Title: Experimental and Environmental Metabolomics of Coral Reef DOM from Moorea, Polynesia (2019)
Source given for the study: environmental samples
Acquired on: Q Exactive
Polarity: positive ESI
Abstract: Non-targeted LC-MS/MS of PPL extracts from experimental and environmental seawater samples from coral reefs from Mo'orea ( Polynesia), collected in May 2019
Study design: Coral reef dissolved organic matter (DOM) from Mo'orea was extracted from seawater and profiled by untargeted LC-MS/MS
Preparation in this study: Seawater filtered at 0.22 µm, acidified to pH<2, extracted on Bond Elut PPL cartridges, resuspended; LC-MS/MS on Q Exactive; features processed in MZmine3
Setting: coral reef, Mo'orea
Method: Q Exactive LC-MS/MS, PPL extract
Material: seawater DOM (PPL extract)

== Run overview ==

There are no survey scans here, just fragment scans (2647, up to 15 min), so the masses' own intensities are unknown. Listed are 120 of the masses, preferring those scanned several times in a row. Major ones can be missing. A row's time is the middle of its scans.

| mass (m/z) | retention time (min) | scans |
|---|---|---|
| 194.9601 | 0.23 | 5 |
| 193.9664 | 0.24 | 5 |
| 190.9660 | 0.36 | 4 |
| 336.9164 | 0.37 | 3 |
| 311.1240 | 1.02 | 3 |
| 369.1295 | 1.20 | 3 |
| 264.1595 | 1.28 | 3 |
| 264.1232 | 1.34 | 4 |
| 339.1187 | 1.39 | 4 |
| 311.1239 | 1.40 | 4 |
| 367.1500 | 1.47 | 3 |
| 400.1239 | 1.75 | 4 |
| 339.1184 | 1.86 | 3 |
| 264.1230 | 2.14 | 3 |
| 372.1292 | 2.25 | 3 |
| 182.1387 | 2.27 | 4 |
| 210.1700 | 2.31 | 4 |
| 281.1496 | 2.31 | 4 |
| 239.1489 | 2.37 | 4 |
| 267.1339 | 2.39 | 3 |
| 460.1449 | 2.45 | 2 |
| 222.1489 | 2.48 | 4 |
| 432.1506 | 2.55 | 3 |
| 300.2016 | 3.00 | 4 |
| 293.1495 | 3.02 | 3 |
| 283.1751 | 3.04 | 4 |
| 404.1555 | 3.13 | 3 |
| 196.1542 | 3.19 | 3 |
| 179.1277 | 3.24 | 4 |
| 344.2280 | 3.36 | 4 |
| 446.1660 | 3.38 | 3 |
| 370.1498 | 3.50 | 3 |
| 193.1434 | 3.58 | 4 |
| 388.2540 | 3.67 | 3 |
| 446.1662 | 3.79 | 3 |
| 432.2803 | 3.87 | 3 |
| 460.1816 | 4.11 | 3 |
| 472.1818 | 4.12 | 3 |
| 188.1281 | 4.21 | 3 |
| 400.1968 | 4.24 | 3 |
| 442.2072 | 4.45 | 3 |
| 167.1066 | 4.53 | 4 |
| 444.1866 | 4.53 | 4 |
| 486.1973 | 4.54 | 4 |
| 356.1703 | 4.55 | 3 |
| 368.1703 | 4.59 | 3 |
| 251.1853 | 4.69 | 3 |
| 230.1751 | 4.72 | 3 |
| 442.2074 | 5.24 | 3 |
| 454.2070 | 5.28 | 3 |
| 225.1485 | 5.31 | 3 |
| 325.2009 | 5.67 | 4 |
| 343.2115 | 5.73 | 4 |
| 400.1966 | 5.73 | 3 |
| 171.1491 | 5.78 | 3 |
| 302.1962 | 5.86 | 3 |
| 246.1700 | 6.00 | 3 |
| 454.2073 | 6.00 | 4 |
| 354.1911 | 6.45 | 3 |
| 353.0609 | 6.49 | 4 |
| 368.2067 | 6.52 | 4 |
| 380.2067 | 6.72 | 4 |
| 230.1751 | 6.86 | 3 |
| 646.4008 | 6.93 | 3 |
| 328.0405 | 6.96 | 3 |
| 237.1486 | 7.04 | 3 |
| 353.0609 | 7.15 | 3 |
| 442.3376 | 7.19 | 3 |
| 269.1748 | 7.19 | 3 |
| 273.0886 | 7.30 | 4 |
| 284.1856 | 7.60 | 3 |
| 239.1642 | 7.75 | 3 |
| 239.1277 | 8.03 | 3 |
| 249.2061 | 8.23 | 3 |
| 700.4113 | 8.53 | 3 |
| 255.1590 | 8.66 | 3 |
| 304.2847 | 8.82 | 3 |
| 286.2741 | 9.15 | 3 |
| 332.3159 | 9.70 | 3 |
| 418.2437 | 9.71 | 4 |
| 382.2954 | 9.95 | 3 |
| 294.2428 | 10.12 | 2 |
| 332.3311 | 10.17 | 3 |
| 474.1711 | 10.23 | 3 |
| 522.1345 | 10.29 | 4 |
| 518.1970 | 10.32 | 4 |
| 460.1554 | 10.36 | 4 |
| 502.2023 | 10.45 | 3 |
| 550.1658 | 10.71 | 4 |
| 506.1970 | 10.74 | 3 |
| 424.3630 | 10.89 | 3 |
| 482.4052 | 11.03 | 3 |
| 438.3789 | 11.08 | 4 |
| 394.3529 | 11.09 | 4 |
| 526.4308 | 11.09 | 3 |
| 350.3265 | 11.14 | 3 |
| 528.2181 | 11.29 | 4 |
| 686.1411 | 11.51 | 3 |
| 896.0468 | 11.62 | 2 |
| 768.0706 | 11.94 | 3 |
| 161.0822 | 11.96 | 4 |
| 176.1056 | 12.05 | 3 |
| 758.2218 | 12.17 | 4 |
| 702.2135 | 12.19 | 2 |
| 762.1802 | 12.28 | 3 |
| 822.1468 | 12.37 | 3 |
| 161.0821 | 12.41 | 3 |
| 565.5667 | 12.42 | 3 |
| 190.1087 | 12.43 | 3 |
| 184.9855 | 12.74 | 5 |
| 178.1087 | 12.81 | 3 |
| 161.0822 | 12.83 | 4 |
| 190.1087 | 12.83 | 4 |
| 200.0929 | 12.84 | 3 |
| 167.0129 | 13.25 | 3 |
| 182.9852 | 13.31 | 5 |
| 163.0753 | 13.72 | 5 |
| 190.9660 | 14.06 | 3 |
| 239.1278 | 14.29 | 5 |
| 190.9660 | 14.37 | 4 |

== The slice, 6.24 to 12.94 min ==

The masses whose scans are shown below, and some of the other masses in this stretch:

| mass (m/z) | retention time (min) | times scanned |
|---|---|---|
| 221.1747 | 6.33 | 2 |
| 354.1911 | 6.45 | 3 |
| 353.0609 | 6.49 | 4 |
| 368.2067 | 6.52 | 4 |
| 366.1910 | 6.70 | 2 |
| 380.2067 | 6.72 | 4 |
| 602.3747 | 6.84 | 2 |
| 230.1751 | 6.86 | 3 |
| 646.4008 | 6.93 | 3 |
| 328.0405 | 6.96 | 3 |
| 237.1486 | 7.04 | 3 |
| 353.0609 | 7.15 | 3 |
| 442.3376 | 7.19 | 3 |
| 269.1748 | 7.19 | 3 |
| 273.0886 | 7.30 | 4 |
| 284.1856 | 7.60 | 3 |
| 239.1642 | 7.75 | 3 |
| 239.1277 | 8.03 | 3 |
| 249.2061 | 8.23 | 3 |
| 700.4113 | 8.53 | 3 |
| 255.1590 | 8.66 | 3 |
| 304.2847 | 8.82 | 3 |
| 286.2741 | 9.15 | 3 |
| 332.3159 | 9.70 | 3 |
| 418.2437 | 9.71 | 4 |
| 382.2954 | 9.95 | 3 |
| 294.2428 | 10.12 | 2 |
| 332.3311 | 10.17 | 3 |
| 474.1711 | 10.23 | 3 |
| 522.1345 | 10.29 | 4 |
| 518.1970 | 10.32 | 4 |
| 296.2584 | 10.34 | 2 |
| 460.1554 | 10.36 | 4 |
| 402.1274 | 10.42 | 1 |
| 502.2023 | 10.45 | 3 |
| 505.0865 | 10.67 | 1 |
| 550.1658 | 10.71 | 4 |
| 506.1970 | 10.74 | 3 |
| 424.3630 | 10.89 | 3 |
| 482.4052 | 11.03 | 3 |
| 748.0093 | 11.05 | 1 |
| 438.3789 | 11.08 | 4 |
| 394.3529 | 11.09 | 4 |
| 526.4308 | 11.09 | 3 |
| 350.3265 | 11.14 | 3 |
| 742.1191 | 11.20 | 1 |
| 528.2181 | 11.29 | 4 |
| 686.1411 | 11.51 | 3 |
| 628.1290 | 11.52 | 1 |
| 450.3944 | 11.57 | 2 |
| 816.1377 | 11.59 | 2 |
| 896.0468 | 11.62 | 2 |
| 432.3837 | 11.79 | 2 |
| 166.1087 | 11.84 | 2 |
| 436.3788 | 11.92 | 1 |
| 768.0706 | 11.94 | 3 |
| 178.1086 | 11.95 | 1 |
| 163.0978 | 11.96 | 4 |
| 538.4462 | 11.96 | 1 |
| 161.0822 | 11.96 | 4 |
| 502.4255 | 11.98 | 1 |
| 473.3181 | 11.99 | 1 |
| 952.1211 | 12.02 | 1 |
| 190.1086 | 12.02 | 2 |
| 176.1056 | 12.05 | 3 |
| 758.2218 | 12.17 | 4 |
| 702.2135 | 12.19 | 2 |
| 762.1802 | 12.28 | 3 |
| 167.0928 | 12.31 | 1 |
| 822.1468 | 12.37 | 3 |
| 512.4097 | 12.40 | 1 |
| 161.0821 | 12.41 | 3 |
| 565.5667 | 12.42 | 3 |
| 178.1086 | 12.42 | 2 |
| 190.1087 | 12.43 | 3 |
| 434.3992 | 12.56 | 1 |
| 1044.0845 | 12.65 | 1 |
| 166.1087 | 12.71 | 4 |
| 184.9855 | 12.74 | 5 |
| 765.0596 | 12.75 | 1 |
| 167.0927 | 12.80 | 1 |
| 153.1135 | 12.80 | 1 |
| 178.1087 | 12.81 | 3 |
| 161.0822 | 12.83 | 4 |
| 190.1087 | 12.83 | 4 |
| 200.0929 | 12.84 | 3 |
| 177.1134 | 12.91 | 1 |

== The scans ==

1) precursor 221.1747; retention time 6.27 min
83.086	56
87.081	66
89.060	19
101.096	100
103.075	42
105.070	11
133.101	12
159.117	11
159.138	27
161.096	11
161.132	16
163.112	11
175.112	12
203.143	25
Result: Likely formula C11H24O4 ([M+H]+, ion C11H25O4+).
Annotated peaks: 159.138 C9H19O2+ loss of C2H6O2; 133.101 C10H13+; 105.070 C8H9+; 103.075 C5H11O2+; 101.096 C6H13O+; 89.060 C4H9O2+; 87.081 C5H11O+; 83.086 C6H11+

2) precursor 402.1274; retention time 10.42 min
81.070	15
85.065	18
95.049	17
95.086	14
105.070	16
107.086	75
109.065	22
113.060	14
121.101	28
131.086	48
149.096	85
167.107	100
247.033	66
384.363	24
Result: Small ions: 167.107 C10H15O2+, 149.096 C10H13O+, 131.086 C10H11+, 121.101 C9H13+, 113.060 C6H9O2+, 109.065 C7H9O+, 107.086 C8H11+, 105.070 C8H9+, 95.086 C7H11+, 95.049 C6H7O+, 85.065 C5H9O+, 81.070 C6H9+. Ranked ion formulas (unconfirmed): C23H20N3O2S+ 0.19. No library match.

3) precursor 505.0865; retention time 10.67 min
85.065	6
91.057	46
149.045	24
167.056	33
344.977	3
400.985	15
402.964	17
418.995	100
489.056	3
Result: Small ions: 149.045 C5H9O5+, 85.065 C5H9O+. No confident formula. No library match.

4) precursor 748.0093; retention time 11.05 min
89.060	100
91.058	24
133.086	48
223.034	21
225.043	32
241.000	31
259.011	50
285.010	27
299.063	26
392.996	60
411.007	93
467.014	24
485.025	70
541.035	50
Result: Small ions: 133.086 C6H13O3+, 89.060 C4H9O2+. Possible markers: 133.086 (polyethylene glycol unit), 89.060 (polyethylene glycol unit). No confident formula. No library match.

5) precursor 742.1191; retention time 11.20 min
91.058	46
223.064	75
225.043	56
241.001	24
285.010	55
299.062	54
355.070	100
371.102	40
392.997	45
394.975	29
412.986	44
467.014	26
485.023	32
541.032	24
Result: No confident formula. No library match.

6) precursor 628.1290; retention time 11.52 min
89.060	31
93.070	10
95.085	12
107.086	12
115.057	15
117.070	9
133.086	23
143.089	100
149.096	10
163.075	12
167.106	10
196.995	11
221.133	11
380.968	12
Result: Small ions: 149.096 C10H13O+, 133.086 C6H13O3+, 117.070 C9H9+, 107.086 C8H11+, 95.085 C7H11+, 93.070 C7H9+, 89.060 C4H9O2+. Possible markers: 133.086 (polyethylene glycol unit), 89.060 (polyethylene glycol unit). No confident formula. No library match.

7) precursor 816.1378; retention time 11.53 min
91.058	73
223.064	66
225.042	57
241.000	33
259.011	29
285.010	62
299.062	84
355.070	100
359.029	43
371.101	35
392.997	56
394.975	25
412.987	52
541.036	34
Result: No confident formula. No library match.

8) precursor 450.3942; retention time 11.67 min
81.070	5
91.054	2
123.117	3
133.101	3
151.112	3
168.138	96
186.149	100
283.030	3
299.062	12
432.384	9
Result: Likely formula C28H51NO3 ([M+H]+, ion C28H52NO3+).
Annotated peaks: 432.384 C28H50NO2+ loss of H2O; 186.149 C10H20NO2+; 168.138 C10H18NO+; 81.070 C6H9+

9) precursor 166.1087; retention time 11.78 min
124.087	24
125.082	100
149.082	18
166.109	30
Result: Composition C7H12N5+; not identified further.
Annotated peaks: 166.109 precursor; 149.082 C7H9N4+ loss of NH3; 125.082 C5H9N4+ loss of C2H3N; 124.087 C6H10N3+ loss of CH2N2

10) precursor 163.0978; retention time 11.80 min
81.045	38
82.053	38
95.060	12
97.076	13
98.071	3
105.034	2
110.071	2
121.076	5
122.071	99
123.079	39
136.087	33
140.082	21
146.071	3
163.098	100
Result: Composition C8H11N4+; not identified further.
Annotated peaks: 163.098 precursor; 136.087 C7H10N3+ loss of HCN; 123.079 C6H9N3+•; 122.071 C6H8N3+ loss of C2H3N; 121.076 C7H9N2+ loss of CH2N2; 97.076 C5H9N2+ loss of C3H2N2; 95.060 C5H7N2+ loss of C3H4N2; 81.045 C4H5N2+ loss of C4H6N2

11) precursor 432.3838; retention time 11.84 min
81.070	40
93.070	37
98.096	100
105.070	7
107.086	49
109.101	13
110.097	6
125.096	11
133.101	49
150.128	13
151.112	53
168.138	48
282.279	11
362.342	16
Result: Likely formula C28H49NO2 ([M+H]+, ion C28H50NO2+).
Annotated peaks: 362.342 C24H44NO+ loss of C4H6O; 282.279 C18H36NO+; 168.138 C10H18NO+; 151.112 C10H15O+; 150.128 C10H16N+; 133.101 C10H13+; 125.096 C8H13O+; 110.097 C7H12N+; 109.101 C8H13+; 107.086 C8H11+; 105.070 C8H9+; 98.096 C6H12N+; 93.070 C7H9+; 81.070 C6H9+

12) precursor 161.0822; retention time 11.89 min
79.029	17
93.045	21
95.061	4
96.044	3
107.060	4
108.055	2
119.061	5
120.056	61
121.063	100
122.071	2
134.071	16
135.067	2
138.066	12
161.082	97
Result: Composition C8H9N4+; not identified further.
Annotated peaks: 161.082 precursor; 134.071 C7H8N3+ loss of HCN; 121.063 C6H7N3+•; 120.056 C6H6N3+ loss of C2H3N; 119.061 C7H7N2+ loss of CH2N2; 95.061 C5H7N2+ loss of C3H2N2; 93.045 C5H5N2+ loss of C3H4N2; 79.029 C4H3N2+ loss of C4H6N2

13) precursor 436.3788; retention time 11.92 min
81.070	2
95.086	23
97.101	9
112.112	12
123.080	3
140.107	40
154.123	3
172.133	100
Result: Likely formula C27H49NO3 ([M+H]+, ion C27H50NO3+).
Annotated peaks: 172.133 C9H18NO2+; 140.107 C8H14NO+; 112.112 C7H14N+; 97.101 C7H13+; 95.086 C7H11+

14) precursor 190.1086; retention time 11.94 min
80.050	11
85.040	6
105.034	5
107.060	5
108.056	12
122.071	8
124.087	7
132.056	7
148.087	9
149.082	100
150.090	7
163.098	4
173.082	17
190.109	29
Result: Composition C9H12N5+; not identified further.
Annotated peaks: 190.109 precursor; 173.082 C9H9N4+ loss of NH3; 163.098 C8H11N4+ loss of HCN; 149.082 C7H9N4+ loss of C2H3N; 148.087 C8H10N3+ loss of CH2N2; 132.056 C7H6N3+ loss of C2H6N2; 124.087 C6H10N3+ loss of C3H2N2; 122.071 C6H8N3+ loss of C3H4N2; 108.056 C5H6N3+ loss of C4H6N2; 107.060 C6H7N2+ loss of C3H5N3; 80.050 C5H6N+

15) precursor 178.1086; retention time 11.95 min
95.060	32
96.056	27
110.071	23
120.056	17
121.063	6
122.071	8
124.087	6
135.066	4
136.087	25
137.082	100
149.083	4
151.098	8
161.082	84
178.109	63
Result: Composition C8H12N5+; not identified further.
Annotated peaks: 178.109 precursor; 161.082 C8H9N4+ loss of NH3; 151.098 C7H11N4+ loss of HCN; 137.082 C6H9N4+ loss of C2H3N; 136.087 C7H10N3+ loss of CH2N2; 135.066 C6H7N4+ loss of C2H5N; 124.087 C6H10N3+ loss of C2H2N2; 122.071 C6H8N3+ loss of C2H4N2; 120.056 C6H6N3+ loss of C2H6N2; 110.071 C5H8N3+ loss of C3H4N2; 96.056 C4H6N3+ loss of C4H6N2; 95.060 C5H7N2+ loss of C3H5N3

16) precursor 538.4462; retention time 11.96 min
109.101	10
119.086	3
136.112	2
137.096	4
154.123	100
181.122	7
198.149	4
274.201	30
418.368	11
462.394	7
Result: Likely formula C32H59NO5 ([M+H]+, ion C32H60NO5+).
Annotated peaks: 462.394 C29H52NO3+ loss of C3H8O2; 418.368 C27H48NO2+; 274.201 C14H28NO4+; 181.122 C11H17O2+; 154.123 C9H16NO+; 109.101 C8H13+
Ranked candidates for C32H59NO5 [M+H]+: CCCCCCCCC=CCCCCCCCC(=O)NCC1(CC(=O)OCCOCCOC)CCCCC1 (in silico), p=0.16; not listed, p=0.84

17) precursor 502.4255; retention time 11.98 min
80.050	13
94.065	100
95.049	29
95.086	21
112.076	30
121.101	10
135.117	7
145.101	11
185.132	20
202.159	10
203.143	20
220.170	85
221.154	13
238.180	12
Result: Composition C32H56NO3+; not identified further.
Annotated peaks: 238.180 C14H24NO2+; 221.154 C14H21O2+; 220.170 C14H22NO+; 203.143 C14H19O+; 202.159 C14H20N+; 185.132 C14H17+; 145.101 C11H13+; 135.117 C10H15+; 121.101 C9H13+; 112.076 C6H10NO+; 95.086 C7H11+; 95.049 C6H7O+; 94.065 C6H8N+; 80.050 C5H6N+

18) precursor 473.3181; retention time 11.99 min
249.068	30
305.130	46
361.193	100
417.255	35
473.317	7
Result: Likely formula C29H45O3P ([M+H]+, ion C29H46O3P+).
Annotated peaks: 473.317 precursor; 417.255 C25H38O3P+ loss of C4H8; 361.193 C21H30O3P+; 305.130 C17H22O3P+; 249.068 C13H14O3P+
Ranked candidates for C29H45O3P [M+H]+: CC(C)(C)c1ccc(OP(C)(=O)Oc2ccc(C(C)(C)C)cc2C(C)(C)C)c(C(C)(C)C)c1, p=0.25; bis(2,4-ditert-butylphenyl) methyl phosphite, COP(Oc1ccc(C(C)(C)C)cc1C(C)(C)C)Oc1ccc(C(C)(C)C)cc1C(C)(C)C, p=0.14; Cc1cc(C(C)(C)C)c(OP(O)Oc2ccc(C(C)(C)C)cc2C(C)(C)C)c(C(C)(C)C)c1, p=0.11; not listed, p=0.50

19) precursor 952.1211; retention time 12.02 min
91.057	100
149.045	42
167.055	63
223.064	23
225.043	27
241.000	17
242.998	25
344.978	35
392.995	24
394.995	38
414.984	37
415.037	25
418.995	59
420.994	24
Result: Small ions: 149.045 C5H9O5+. No confident formula. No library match.

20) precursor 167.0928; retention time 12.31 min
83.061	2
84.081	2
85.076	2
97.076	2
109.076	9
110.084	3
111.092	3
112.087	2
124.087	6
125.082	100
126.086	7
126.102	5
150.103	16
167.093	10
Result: Likely formula C7H10N4O ([M+H]+, ion C7H11N4O+).
Annotated peaks: 167.093 precursor; 125.082 C5H9N4+ loss of C2H2O; 124.087 C6H10N3+ loss of HNCO; 109.076 C6H9N2+ loss of CH2N2O
Ranked candidates for C7H10N4O [M+H]+: CC(=O)Nc1nc(C)nc(C)n1 (in silico), p=0.06; CC(=O)Nc1nnc(C)c(C)n1 (in silico), p=0.05; N-[6-(methylamino)pyrimidin-4-yl]acetamide, CNc1cc(NC(C)=O)ncn1, p=0.04; not listed, p=0.85

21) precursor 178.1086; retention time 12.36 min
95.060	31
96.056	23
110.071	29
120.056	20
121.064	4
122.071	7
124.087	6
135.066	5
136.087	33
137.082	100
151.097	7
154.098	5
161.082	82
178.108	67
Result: Composition C8H12N5+; not identified further.
Annotated peaks: 178.108 precursor; 161.082 C8H9N4+ loss of NH3; 151.097 C7H11N4+ loss of HCN; 137.082 C6H9N4+ loss of C2H3N; 136.087 C7H10N3+ loss of CH2N2; 135.066 C6H7N4+ loss of C2H5N; 124.087 C6H10N3+ loss of C2H2N2; 122.071 C6H8N3+ loss of C2H4N2; 120.056 C6H6N3+ loss of C2H6N2; 110.071 C5H8N3+ loss of C3H4N2; 96.056 C4H6N3+ loss of C4H6N2; 95.060 C5H7N2+ loss of C3H5N3

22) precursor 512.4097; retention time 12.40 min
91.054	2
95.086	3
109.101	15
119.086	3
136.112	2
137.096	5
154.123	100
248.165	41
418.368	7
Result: Composition C33H54NO3+; not identified further.
Annotated peaks: 418.368 C27H48NO2+ loss of C6H6O; 248.165 C15H22NO2+; 154.123 C9H16NO+; 137.096 C9H13O+; 109.101 C8H13+

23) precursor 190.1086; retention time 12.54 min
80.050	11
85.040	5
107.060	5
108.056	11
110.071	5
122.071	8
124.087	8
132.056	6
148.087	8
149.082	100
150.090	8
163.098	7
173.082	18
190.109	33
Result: Composition C9H12N5+; not identified further.
Annotated peaks: 190.109 precursor; 173.082 C9H9N4+ loss of NH3; 163.098 C8H11N4+ loss of HCN; 149.082 C7H9N4+ loss of C2H3N; 148.087 C8H10N3+ loss of CH2N2; 132.056 C7H6N3+ loss of C2H6N2; 124.087 C6H10N3+ loss of C3H2N2; 122.071 C6H8N3+ loss of C3H4N2; 110.071 C5H8N3+ loss of C4H4N2; 108.056 C5H6N3+ loss of C4H6N2; 107.060 C6H7N2+ loss of C3H5N3; 80.050 C5H6N+

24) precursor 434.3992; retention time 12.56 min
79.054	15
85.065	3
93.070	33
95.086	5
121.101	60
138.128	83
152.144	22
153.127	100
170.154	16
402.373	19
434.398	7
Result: Likely formula C28H51NO2 ([M+H]+, ion C28H52NO2+).
Annotated peaks: 434.398 precursor; 402.373 C27H48NO+ loss of CH4O; 170.154 C10H20NO+; 153.127 C10H17O+; 152.144 C10H18N+; 138.128 C9H16N+; 121.101 C9H13+; 95.086 C7H11+; 93.070 C7H9+; 79.054 C6H7+

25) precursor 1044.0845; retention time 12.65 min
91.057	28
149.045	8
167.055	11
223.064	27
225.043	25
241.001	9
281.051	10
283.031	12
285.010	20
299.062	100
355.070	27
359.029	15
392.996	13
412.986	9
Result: Likely siloxane background ion.

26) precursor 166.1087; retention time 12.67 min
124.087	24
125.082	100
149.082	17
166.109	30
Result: Composition C7H12N5+; not identified further.
Annotated peaks: 166.109 precursor; 149.082 C7H9N4+ loss of NH3; 125.082 C5H9N4+ loss of C2H3N; 124.087 C6H10N3+ loss of CH2N2

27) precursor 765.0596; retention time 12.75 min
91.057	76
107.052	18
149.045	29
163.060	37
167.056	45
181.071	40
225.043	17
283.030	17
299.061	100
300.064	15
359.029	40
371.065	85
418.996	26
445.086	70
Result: Small ions: 163.060 C6H11O5+, 149.045 C5H9O5+. Possible markers: 163.060 (hexose oxonium). No confident formula. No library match.

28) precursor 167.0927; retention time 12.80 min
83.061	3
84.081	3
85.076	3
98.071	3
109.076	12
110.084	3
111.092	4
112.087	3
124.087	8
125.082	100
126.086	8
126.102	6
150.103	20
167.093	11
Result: Likely formula C7H10N4O ([M+H]+, ion C7H11N4O+).
Annotated peaks: 167.093 precursor; 125.082 C5H9N4+ loss of C2H2O; 124.087 C6H10N3+ loss of HNCO; 109.076 C6H9N2+ loss of CH2N2O
Ranked candidates for C7H10N4O [M+H]+: CC(=O)Nc1nc(C)nc(C)n1 (in silico), p=0.06; CC(=O)Nc1nnc(C)c(C)n1 (in silico), p=0.05; N-[6-(methylamino)pyrimidin-4-yl]acetamide, CNc1cc(NC(C)=O)ncn1, p=0.04; not listed, p=0.85

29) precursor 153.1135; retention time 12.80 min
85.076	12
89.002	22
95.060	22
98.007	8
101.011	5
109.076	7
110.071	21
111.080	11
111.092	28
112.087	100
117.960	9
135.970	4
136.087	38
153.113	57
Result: Composition C7H13N4+; not identified further.
Annotated peaks: 153.113 precursor; 136.087 C7H10N3+ loss of NH3; 112.087 C5H10N3+ loss of C2H3N; 111.092 C6H11N2+ loss of CH2N2; 110.071 C5H8N3+ loss of C2H5N; 109.076 C6H9N2+ loss of CH4N2; 95.060 C5H7N2+ loss of C2H6N2; 85.076 C4H9N2+ loss of C3H4N2

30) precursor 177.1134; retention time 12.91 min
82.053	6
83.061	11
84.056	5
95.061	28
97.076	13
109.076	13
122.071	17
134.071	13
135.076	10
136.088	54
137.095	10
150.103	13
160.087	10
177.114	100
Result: Composition C9H13N4+; not identified further.
Annotated peaks: 177.114 precursor; 160.087 C9H10N3+ loss of NH3; 150.103 C8H12N3+ loss of HCN; 137.095 C7H11N3+•; 136.088 C7H10N3+ loss of C2H3N; 134.071 C7H8N3+ loss of C2H5N; 122.071 C6H8N3+ loss of C3H5N; 109.076 C6H9N2+ loss of C3H4N2; 97.076 C5H9N2+ loss of C4H4N2; 95.061 C5H7N2+ loss of C4H6N2; 84.056 C3H6N3+ loss of C6H7N; 83.061 C4H7N2+ loss of C5H6N2

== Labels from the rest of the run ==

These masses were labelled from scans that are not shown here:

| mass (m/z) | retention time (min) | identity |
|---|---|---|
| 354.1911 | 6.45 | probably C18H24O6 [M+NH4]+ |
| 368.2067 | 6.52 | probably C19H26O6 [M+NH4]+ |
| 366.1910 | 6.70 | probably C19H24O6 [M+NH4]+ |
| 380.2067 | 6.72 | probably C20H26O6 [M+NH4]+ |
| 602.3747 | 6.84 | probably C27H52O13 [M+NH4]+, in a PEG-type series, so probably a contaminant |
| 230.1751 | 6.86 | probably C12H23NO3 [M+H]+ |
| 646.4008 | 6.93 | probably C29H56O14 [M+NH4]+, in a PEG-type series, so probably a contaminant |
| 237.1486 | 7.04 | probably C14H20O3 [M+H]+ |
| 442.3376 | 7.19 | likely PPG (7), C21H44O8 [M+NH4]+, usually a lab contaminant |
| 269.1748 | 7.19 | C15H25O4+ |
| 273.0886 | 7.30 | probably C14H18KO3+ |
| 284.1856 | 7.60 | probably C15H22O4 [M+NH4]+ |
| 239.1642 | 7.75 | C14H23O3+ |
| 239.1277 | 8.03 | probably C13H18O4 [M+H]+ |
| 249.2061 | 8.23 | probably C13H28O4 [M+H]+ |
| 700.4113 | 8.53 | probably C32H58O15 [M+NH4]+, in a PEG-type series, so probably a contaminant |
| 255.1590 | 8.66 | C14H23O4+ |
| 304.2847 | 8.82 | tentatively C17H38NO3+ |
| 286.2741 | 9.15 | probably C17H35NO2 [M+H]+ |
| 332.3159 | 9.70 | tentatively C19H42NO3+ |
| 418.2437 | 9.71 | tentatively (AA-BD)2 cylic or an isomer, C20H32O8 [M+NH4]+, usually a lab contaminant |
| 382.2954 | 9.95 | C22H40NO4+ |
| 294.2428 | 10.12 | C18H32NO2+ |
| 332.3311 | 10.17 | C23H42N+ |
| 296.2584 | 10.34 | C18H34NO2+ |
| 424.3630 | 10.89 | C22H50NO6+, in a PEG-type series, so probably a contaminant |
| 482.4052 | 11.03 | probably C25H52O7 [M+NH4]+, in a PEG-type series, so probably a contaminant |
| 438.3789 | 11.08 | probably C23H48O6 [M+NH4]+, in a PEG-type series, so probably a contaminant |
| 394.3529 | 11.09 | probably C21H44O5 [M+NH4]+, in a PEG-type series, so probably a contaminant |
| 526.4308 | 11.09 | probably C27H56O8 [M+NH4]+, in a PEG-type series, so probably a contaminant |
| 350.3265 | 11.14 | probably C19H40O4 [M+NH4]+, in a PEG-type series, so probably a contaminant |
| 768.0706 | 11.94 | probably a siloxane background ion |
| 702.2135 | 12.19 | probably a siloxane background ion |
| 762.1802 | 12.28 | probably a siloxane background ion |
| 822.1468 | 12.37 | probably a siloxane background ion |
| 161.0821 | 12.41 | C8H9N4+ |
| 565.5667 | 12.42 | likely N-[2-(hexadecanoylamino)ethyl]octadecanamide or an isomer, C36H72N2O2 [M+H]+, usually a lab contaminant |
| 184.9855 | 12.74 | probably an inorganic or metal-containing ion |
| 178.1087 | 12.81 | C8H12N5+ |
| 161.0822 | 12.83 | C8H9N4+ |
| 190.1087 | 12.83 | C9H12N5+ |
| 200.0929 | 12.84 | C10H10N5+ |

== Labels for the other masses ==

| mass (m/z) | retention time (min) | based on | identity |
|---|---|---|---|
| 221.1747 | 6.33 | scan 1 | probably C11H24O4 [M+H]+ |
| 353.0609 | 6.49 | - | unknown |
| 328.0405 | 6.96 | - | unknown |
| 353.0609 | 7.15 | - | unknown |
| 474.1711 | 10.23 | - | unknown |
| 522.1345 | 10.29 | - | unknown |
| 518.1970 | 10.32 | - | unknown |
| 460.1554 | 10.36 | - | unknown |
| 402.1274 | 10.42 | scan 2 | unknown |
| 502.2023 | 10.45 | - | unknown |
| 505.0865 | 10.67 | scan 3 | unknown |
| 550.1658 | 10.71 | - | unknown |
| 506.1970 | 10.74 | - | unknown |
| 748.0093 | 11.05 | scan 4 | unknown |
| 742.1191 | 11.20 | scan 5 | unknown |
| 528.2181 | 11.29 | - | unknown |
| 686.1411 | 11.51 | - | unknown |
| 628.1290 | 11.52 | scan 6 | unknown |
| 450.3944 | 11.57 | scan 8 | probably C28H51NO3 [M+H]+ |
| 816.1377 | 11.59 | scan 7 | unknown |
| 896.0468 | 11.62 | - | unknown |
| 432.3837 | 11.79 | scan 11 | probably C28H49NO2 [M+H]+ |
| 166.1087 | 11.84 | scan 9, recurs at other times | C7H12N5+ (perhaps background, or a peak's tail) |
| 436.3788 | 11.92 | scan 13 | probably C27H49NO3 [M+H]+ |
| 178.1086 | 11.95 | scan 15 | C8H12N5+ |
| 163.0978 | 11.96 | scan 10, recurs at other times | C8H11N4+ (perhaps background, or a peak's tail) |
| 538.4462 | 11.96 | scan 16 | probably C32H59NO5 [M+H]+ |
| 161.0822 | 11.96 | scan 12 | C8H9N4+ |
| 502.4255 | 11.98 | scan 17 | C32H56NO3+ |
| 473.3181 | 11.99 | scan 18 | probably C29H45O3P [M+H]+ |
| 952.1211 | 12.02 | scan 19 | unknown |
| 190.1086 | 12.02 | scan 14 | C9H12N5+ |
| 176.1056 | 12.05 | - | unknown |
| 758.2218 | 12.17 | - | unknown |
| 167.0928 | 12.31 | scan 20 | probably C7H10N4O [M+H]+ |
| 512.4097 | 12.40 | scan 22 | C33H54NO3+ |
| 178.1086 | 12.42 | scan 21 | C8H12N5+ |
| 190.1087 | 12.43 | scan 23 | C9H12N5+ |
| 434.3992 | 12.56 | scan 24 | probably C28H51NO2 [M+H]+ |
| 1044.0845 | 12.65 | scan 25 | probably a siloxane background ion |
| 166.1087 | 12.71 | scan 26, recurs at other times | C7H12N5+ (perhaps background, or a peak's tail) |
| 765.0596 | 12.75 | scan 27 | unknown |
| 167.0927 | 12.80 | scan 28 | probably C7H10N4O [M+H]+ |
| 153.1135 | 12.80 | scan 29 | C7H13N4+ |
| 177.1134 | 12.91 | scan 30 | C9H13N4+ |